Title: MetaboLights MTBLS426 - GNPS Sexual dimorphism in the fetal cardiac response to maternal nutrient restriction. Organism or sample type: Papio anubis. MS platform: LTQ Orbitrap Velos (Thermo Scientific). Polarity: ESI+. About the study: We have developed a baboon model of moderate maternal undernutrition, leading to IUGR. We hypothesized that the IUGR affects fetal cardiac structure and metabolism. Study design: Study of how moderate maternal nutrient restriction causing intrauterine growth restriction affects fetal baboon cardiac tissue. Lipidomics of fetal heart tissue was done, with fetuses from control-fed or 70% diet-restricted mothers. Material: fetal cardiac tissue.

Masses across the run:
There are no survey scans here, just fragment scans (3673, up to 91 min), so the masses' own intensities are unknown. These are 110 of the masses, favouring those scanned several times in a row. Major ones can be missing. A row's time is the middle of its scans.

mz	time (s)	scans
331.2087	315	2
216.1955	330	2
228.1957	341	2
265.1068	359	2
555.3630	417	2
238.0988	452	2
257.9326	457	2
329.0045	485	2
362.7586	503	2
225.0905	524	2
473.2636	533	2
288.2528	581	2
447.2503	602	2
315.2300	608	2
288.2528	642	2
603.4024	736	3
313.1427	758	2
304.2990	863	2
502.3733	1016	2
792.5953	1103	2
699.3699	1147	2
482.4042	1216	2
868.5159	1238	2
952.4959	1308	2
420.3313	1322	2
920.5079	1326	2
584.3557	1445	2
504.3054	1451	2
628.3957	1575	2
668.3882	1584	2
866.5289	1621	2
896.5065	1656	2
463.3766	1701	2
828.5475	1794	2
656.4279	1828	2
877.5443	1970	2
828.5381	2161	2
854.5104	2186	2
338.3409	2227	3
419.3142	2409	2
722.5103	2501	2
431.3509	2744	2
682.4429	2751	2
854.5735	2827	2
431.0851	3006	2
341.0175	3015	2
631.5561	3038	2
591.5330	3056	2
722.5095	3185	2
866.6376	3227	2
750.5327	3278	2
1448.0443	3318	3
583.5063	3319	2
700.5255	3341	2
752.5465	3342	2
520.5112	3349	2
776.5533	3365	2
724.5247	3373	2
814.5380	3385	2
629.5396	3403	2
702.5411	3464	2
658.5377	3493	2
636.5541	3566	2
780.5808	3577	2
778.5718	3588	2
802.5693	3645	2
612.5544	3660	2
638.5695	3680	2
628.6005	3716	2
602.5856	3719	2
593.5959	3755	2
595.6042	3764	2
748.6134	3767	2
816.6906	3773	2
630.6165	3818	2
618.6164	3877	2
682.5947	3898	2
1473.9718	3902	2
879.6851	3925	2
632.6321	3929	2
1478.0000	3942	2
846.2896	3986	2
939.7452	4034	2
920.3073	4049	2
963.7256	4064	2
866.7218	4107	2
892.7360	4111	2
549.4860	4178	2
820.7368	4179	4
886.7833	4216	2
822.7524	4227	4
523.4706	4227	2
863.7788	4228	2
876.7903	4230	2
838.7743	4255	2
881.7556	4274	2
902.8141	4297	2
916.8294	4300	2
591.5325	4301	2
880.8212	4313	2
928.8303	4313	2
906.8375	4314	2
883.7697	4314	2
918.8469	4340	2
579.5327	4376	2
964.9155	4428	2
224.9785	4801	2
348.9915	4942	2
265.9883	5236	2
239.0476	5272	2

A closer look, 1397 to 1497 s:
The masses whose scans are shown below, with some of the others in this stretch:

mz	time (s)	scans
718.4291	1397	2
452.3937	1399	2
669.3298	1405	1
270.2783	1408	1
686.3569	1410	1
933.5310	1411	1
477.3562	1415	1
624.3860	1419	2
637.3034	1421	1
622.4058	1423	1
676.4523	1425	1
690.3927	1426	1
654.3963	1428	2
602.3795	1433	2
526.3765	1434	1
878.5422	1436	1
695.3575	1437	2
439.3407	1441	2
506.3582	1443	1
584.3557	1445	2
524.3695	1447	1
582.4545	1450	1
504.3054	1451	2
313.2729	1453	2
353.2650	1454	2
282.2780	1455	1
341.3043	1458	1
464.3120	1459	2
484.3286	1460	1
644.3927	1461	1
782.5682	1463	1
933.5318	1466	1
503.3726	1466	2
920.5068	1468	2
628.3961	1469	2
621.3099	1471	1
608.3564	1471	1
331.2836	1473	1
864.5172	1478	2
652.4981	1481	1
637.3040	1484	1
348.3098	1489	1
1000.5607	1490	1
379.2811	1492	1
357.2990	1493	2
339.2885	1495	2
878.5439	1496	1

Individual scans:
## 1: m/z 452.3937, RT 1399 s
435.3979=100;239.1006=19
Best ion formula, uncertain: C24H54NO6+. A better scan would help confirm this. Much of the strong signal is not assigned to this ion.

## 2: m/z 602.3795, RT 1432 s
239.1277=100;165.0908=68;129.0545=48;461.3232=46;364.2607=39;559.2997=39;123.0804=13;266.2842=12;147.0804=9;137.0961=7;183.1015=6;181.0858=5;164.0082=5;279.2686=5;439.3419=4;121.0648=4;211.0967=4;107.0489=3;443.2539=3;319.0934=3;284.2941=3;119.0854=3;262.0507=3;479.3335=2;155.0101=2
By mass alone: 137.0961 C9H13O+, 129.0545 C6H9O3+, 123.0804 C8H11O+. Ranked ion formulas (unconfirmed): C31H57NO8P+ 0.36. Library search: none.

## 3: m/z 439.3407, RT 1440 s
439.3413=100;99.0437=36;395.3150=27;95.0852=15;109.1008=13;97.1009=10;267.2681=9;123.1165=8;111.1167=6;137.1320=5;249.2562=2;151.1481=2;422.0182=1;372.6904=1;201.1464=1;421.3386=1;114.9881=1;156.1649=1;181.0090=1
Best formula C26H46O5 as [M+H]+; not identified further.
Peaks: 439.3413: C26H47O5+ (precursor); 395.3150: C24H43O4+ loss of C2H4O; 267.2681: C18H35O+ loss of C8H12O4; 249.2562: C18H33+ loss of C8H14O5; 151.1481: C11H19+; 137.1320: C10H17+; 123.1165: C9H15+; 111.1167: C8H15+; 109.1008: C8H13+; 99.0437: C5H7O2+; 97.1009: C7H13+; 95.0852: C7H11+

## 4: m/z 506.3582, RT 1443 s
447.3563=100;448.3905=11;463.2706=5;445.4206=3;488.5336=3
Best ion formula, uncertain: C26H53NO6P+.

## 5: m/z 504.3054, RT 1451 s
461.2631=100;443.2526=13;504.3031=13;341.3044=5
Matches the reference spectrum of LPE 18:0: C23H48NO7P, ion [M+Na]+. (lysophosphatidylethanolamine).
Peaks: 504.3031: C23H48NNaO7P+ (precursor); 461.2631: C21H43NaO7P+ loss of C2H5N; 443.2526: C21H41NaO6P+ loss of C2H7NO; 341.3044: C21H41O3+ loss of C2H7NNaO4P

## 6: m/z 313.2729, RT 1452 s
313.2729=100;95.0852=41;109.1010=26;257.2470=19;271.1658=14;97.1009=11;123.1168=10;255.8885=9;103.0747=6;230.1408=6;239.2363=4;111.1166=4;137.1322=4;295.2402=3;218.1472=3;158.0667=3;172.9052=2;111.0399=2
Probably MG 16:0, C19H38O4, as [M+H-H2O]+.
Peaks: 313.2729: C19H37O3+ (precursor); 257.2470: C16H33O2+ loss of C3H4O; 239.2363: C16H31O+ loss of C3H6O2; 137.1322: C10H17+ loss of C9H20O3; 123.1168: C9H15+ loss of C10H22O3; 111.1166: C8H15+; 109.1010: C8H13+; 103.0747: C5H11O2+; 97.1009: C7H13+; 95.0852: C7H11+

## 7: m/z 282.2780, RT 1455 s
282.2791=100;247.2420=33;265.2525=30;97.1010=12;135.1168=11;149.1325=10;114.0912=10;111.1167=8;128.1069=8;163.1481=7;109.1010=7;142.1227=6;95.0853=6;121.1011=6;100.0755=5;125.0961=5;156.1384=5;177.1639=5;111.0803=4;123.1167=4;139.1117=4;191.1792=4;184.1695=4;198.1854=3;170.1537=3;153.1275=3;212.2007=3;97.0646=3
A weak lead: FA 18:1 amide, C18H35NO, [M+H]+.
Peaks: 282.2791: C18H36NO+ (precursor); 265.2525: C18H33O+ loss of NH3; 247.2420: C18H31+ loss of H2O + NH3; 212.2007: C13H26NO+ loss of C5H10; 198.1854: C12H24NO+ loss of C6H12; 184.1695: C11H22NO+ loss of C7H14; 170.1537: C10H20NO+ loss of C8H16; 156.1384: C9H18NO+ loss of C9H18; 153.1275: C10H17O+ loss of C8H19N; 149.1325: C11H17+; 142.1227: C8H16NO+ loss of C10H20; 139.1117: C9H15O+ loss of C9H21N; 135.1168: C10H15+; 128.1069: C7H14NO+ loss of C11H22; 125.0961: C8H13O+ loss of C10H23N; 123.1167: C9H15+ loss of C9H21NO; 121.1011: C9H13+; 114.0912: C6H12NO+ loss of C12H24; 111.1167: C8H15+ loss of C10H21NO; 111.0803: C7H11O+ loss of C11H25N; 109.1010: C8H13+ loss of C10H23NO; 100.0755: C5H10NO+ loss of C13H26; 97.1010: C7H13+ loss of C11H23NO; 97.0646: C6H9O+ loss of C12H27N; 95.0853: C7H11+ loss of C11H25NO

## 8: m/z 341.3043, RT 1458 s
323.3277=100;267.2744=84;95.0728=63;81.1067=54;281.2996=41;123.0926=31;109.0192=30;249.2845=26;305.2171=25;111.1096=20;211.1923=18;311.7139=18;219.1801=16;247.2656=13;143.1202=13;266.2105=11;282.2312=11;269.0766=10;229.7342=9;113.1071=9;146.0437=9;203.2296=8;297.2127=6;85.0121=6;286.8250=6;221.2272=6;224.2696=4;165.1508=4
Neutral losses: C3H9N to 282.2312. By mass alone: 113.1071 C6H13N2+. Formula: undetermined. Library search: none.

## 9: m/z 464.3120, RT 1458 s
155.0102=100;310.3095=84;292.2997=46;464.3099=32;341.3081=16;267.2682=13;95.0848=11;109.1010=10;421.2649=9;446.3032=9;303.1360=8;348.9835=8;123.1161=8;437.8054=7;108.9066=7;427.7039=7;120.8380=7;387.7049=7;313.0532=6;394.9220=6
C23H47NO6P+; most likely C23H46NO6P as [M+H]+. No structure assigned. Likely class: Glycerophospholipids.
Peaks: 464.3099: C23H47NO6P+ (precursor); 446.3032: C23H45NO5P+ loss of H2O; 310.3095: C20H40NO+ loss of C3H7O5P; 292.2997: C20H38N+ loss of C3H9O6P; 267.2682: C18H35O+ loss of C5H12NO5P; 155.0102: C3H8O5P+; 123.1161: C9H15+; 109.1010: C8H13+; 95.0848: C7H11+

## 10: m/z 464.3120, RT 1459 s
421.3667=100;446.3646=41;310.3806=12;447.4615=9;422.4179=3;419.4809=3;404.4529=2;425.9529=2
Ion formula C23H47NO6P+; adduct and structure open. A better scan would help confirm this. Much of the strong signal is not assigned to this ion.

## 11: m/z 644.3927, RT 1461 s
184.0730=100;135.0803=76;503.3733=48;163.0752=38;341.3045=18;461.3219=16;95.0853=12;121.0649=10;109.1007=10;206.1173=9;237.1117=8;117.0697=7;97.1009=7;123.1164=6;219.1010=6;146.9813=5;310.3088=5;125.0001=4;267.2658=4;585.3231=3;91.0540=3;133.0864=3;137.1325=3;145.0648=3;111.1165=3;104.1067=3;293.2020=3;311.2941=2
Neutral losses: C2H8NO4P to 503.3733. By mass alone: 135.0803 C9H11O+, 123.1164 C9H15+, 121.0649 C8H9O+, 117.0697 C9H9+, 109.1007 C8H13+, 97.1009 C7H13+, 95.0853 C7H11+. Ranked ion formulas (unconfirmed): C40H54NO6+ 0.36. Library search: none.

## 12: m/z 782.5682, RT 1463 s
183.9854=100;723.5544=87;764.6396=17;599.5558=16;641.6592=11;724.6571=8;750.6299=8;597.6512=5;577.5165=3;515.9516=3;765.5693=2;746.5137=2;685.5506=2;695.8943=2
Best ion formula, uncertain: C44H81NO8P+. Much of the strong signal is not assigned to this ion.

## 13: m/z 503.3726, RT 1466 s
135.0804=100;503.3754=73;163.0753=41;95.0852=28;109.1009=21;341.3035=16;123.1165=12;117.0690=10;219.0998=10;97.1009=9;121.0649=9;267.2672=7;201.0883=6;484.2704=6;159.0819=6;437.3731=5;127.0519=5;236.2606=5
By mass alone: 135.0804 C9H11O+, 123.1165 C9H15+, 121.0649 C8H9O+, 117.0690 C9H9+, 109.1009 C8H13+, 97.1009 C7H13+, 95.0852 C7H11+. Formula: undetermined. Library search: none.

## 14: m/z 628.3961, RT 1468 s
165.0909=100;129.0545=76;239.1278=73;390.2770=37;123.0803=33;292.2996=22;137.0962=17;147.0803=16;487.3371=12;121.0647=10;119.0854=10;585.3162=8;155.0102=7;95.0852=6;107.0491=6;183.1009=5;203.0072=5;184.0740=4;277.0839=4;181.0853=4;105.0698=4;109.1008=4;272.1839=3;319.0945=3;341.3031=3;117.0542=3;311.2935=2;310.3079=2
By mass alone: 137.0962 C9H13O+, 129.0545 C6H9O3+, 123.0803 C8H11O+, 121.0647 C8H9O+, 119.0854 C9H11+, 107.0491 C7H7O+, 95.0852 C7H11+. Ranked ion formulas (unconfirmed): C33H59NO8P+ 0.48. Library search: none.

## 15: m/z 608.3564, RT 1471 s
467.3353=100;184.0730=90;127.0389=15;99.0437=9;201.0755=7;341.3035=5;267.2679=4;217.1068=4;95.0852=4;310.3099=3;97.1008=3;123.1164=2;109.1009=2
Best ion formula, uncertain: C29H55NO10P+.
Peaks: 467.3353: C27H47O6+ loss of C2H8NO4P; 341.3035: C21H41O3+; 267.2679: C18H35O+; 201.0755: C9H13O5+; 184.0730: C5H15NO4P+; 127.0389: C6H7O3+; 99.0437: C5H7O2+

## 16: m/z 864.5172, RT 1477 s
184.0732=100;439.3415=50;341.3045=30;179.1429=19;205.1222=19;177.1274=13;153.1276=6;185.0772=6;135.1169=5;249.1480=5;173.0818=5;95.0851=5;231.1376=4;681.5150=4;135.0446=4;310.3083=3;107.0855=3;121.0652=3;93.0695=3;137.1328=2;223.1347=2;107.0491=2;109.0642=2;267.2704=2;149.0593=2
By mass alone: 153.1276 C10H17O+, 135.1169 C10H15+. Formula: undetermined. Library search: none.

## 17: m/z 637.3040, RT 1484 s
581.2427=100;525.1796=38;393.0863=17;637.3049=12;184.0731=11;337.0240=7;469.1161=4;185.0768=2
Neutral losses: C4H8 to 581.2427. Ranked ion formulas (unconfirmed): C29H49O15+ 0.82. The first would be C29H48O15 as [M+H]+. Under C29H49O15+: fragment formulas: 581.2427 C25H41O15+, 525.1796 C21H33O15+, 393.0863 C11H21O15+. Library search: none.

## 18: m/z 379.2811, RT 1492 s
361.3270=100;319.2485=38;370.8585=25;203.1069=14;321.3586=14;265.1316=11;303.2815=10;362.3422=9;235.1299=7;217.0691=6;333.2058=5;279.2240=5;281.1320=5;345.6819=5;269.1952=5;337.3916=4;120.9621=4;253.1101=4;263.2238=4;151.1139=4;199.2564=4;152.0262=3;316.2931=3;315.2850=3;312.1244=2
Ion formula C21H40NaO4+; adduct and structure open. Another ion of the same compound would help confirm this. Much of the strong signal is not assigned to this ion.

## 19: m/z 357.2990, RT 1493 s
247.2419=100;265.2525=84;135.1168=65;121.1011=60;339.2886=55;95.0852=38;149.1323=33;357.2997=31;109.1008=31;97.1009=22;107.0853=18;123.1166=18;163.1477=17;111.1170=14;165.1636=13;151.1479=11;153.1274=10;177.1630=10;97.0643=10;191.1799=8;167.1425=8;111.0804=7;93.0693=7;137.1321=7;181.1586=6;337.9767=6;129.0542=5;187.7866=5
Lipid MG 18:1 (C21H40O4, [M+H]+), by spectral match. The chain is known only by its carbons and double bonds. Belongs to monoacylglycerol.
Peaks: 357.2997: C21H41O4+ (precursor); 339.2886: C21H39O3+ loss of H2O; 265.2525: C18H33O+ loss of C3H8O3; 247.2419: C18H31+; 191.1799: C14H23+; 177.1630: C13H21+; 167.1425: C11H19O+ loss of C10H22O3; 165.1636: C12H21+ loss of C9H20O4; 163.1477: C12H19+; 153.1274: C10H17O+; 151.1479: C11H19+; 149.1323: C11H17+; 137.1321: C10H17+; 135.1168: C10H15+; 123.1166: C9H15+; 121.1011: C9H13+; 111.1170: C8H15+; 111.0804: C7H11O+; 109.1008: C8H13+; 107.0853: C8H11+; 97.1009: C7H13+; 97.0643: C6H9O+; 95.0852: C7H11+; 93.0693: C7H9+

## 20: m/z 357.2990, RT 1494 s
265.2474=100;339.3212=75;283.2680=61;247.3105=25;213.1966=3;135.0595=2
Best ion formula, uncertain: C21H41O4+. Another ion of the same compound would help confirm this. Much of the strong signal is not assigned to this ion.

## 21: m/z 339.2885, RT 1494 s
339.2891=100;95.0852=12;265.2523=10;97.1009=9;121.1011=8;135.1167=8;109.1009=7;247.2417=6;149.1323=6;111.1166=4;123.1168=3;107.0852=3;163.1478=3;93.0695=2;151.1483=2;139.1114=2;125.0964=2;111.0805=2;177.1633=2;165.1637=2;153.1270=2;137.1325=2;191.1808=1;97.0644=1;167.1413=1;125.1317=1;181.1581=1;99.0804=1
Elutes with scan 19, and together they fit one molecule, C21H40O4, as [M+H]+ there and [M+H-H2O]+ here. That would make the ion C21H39O3+.
Peaks: 339.2891: C21H39O3+ (precursor); 265.2523: C18H33O+ loss of C3H6O2; 247.2417: C18H31+ loss of C3H8O3; 181.1581: C12H21O+ loss of C9H18O2; 177.1633: C13H21+ loss of C8H18O3; 165.1637: C12H21+ loss of C9H18O3; 163.1478: C12H19+ loss of C9H20O3; 153.1270: C10H17O+ loss of C11H22O2; 151.1483: C11H19+ loss of C10H20O3; 149.1323: C11H17+ loss of C10H22O3; 139.1114: C9H15O+; 137.1325: C10H17+; 135.1167: C10H15+; 125.1317: C9H17+; 125.0964: C8H13O+; 123.1168: C9H15+; 121.1011: C9H13+; 111.1166: C8H15+; 111.0805: C7H11O+; 109.1009: C8H13+; 107.0852: C8H11+; 99.0804: C6H11O+; 97.1009: C7H13+; 97.0644: C6H9O+; 95.0852: C7H11+; 93.0695: C7H9+

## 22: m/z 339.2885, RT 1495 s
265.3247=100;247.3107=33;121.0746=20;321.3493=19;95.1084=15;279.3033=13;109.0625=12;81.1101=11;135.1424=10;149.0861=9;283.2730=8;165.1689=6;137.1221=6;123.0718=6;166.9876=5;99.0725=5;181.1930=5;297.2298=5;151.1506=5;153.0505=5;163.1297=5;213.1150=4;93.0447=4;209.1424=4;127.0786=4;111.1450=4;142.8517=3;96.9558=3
Elutes with scan 19, and the two masses fit one molecule, C21H40O4, as [M+H]+ there and [M+H-H2O]+ here. The ion is then C21H39O3+.

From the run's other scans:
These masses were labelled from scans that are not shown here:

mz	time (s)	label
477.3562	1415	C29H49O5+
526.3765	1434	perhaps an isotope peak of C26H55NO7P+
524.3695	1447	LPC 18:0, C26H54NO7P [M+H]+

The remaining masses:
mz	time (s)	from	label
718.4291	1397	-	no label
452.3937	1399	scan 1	tentatively C24H54NO6+ (the spectrum may be mixed)
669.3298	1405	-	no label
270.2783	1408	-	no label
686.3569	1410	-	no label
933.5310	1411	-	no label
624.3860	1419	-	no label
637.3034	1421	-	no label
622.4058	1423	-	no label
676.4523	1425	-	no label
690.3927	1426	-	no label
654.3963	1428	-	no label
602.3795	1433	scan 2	no label
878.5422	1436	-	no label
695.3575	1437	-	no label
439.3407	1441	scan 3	probably C26H46O5 [M+H]+
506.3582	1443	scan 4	tentatively C26H53NO6P+
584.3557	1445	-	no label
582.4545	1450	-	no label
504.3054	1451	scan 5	putatively LPE 18:0, C23H48NO7P [M+Na]+
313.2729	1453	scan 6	likely MG 16:0, C19H38O4 [M+H-H2O]+
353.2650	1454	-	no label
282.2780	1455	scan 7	tentatively FA 18:1 amide, C18H35NO [M+H]+, usually a lab contaminant
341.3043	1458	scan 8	no label
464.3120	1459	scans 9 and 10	probably C23H46NO6P [M+H]+
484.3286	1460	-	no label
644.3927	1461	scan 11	no label
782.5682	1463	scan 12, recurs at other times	tentatively C44H81NO8P+ (the spectrum may be mixed) (perhaps background, or a peak's tail)
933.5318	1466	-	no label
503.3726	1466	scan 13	no label
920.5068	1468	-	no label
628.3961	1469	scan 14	no label
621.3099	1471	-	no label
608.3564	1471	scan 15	tentatively C29H55NO10P+
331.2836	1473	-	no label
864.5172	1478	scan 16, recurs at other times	no label (perhaps background, or a peak's tail)
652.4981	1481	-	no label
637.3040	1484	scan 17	no label
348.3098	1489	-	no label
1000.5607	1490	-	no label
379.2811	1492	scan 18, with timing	probably [M+Na]+ of the molecule that gives 357.2990 (putatively MG 18:1)
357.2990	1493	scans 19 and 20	putatively MG 18:1, C21H40O4 [M+H]+
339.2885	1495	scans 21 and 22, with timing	probably [M+H-H2O]+ of the molecule that gives 357.2990 (putatively MG 18:1)
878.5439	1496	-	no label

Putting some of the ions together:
- At 1493 s, 3 masses probably come from one molecule, putatively MG 18:1 (C21H40O4): 357.2990 [M+H]+, 379.2811 [M+Na]+ and 339.2885 [M+H-H2O]+.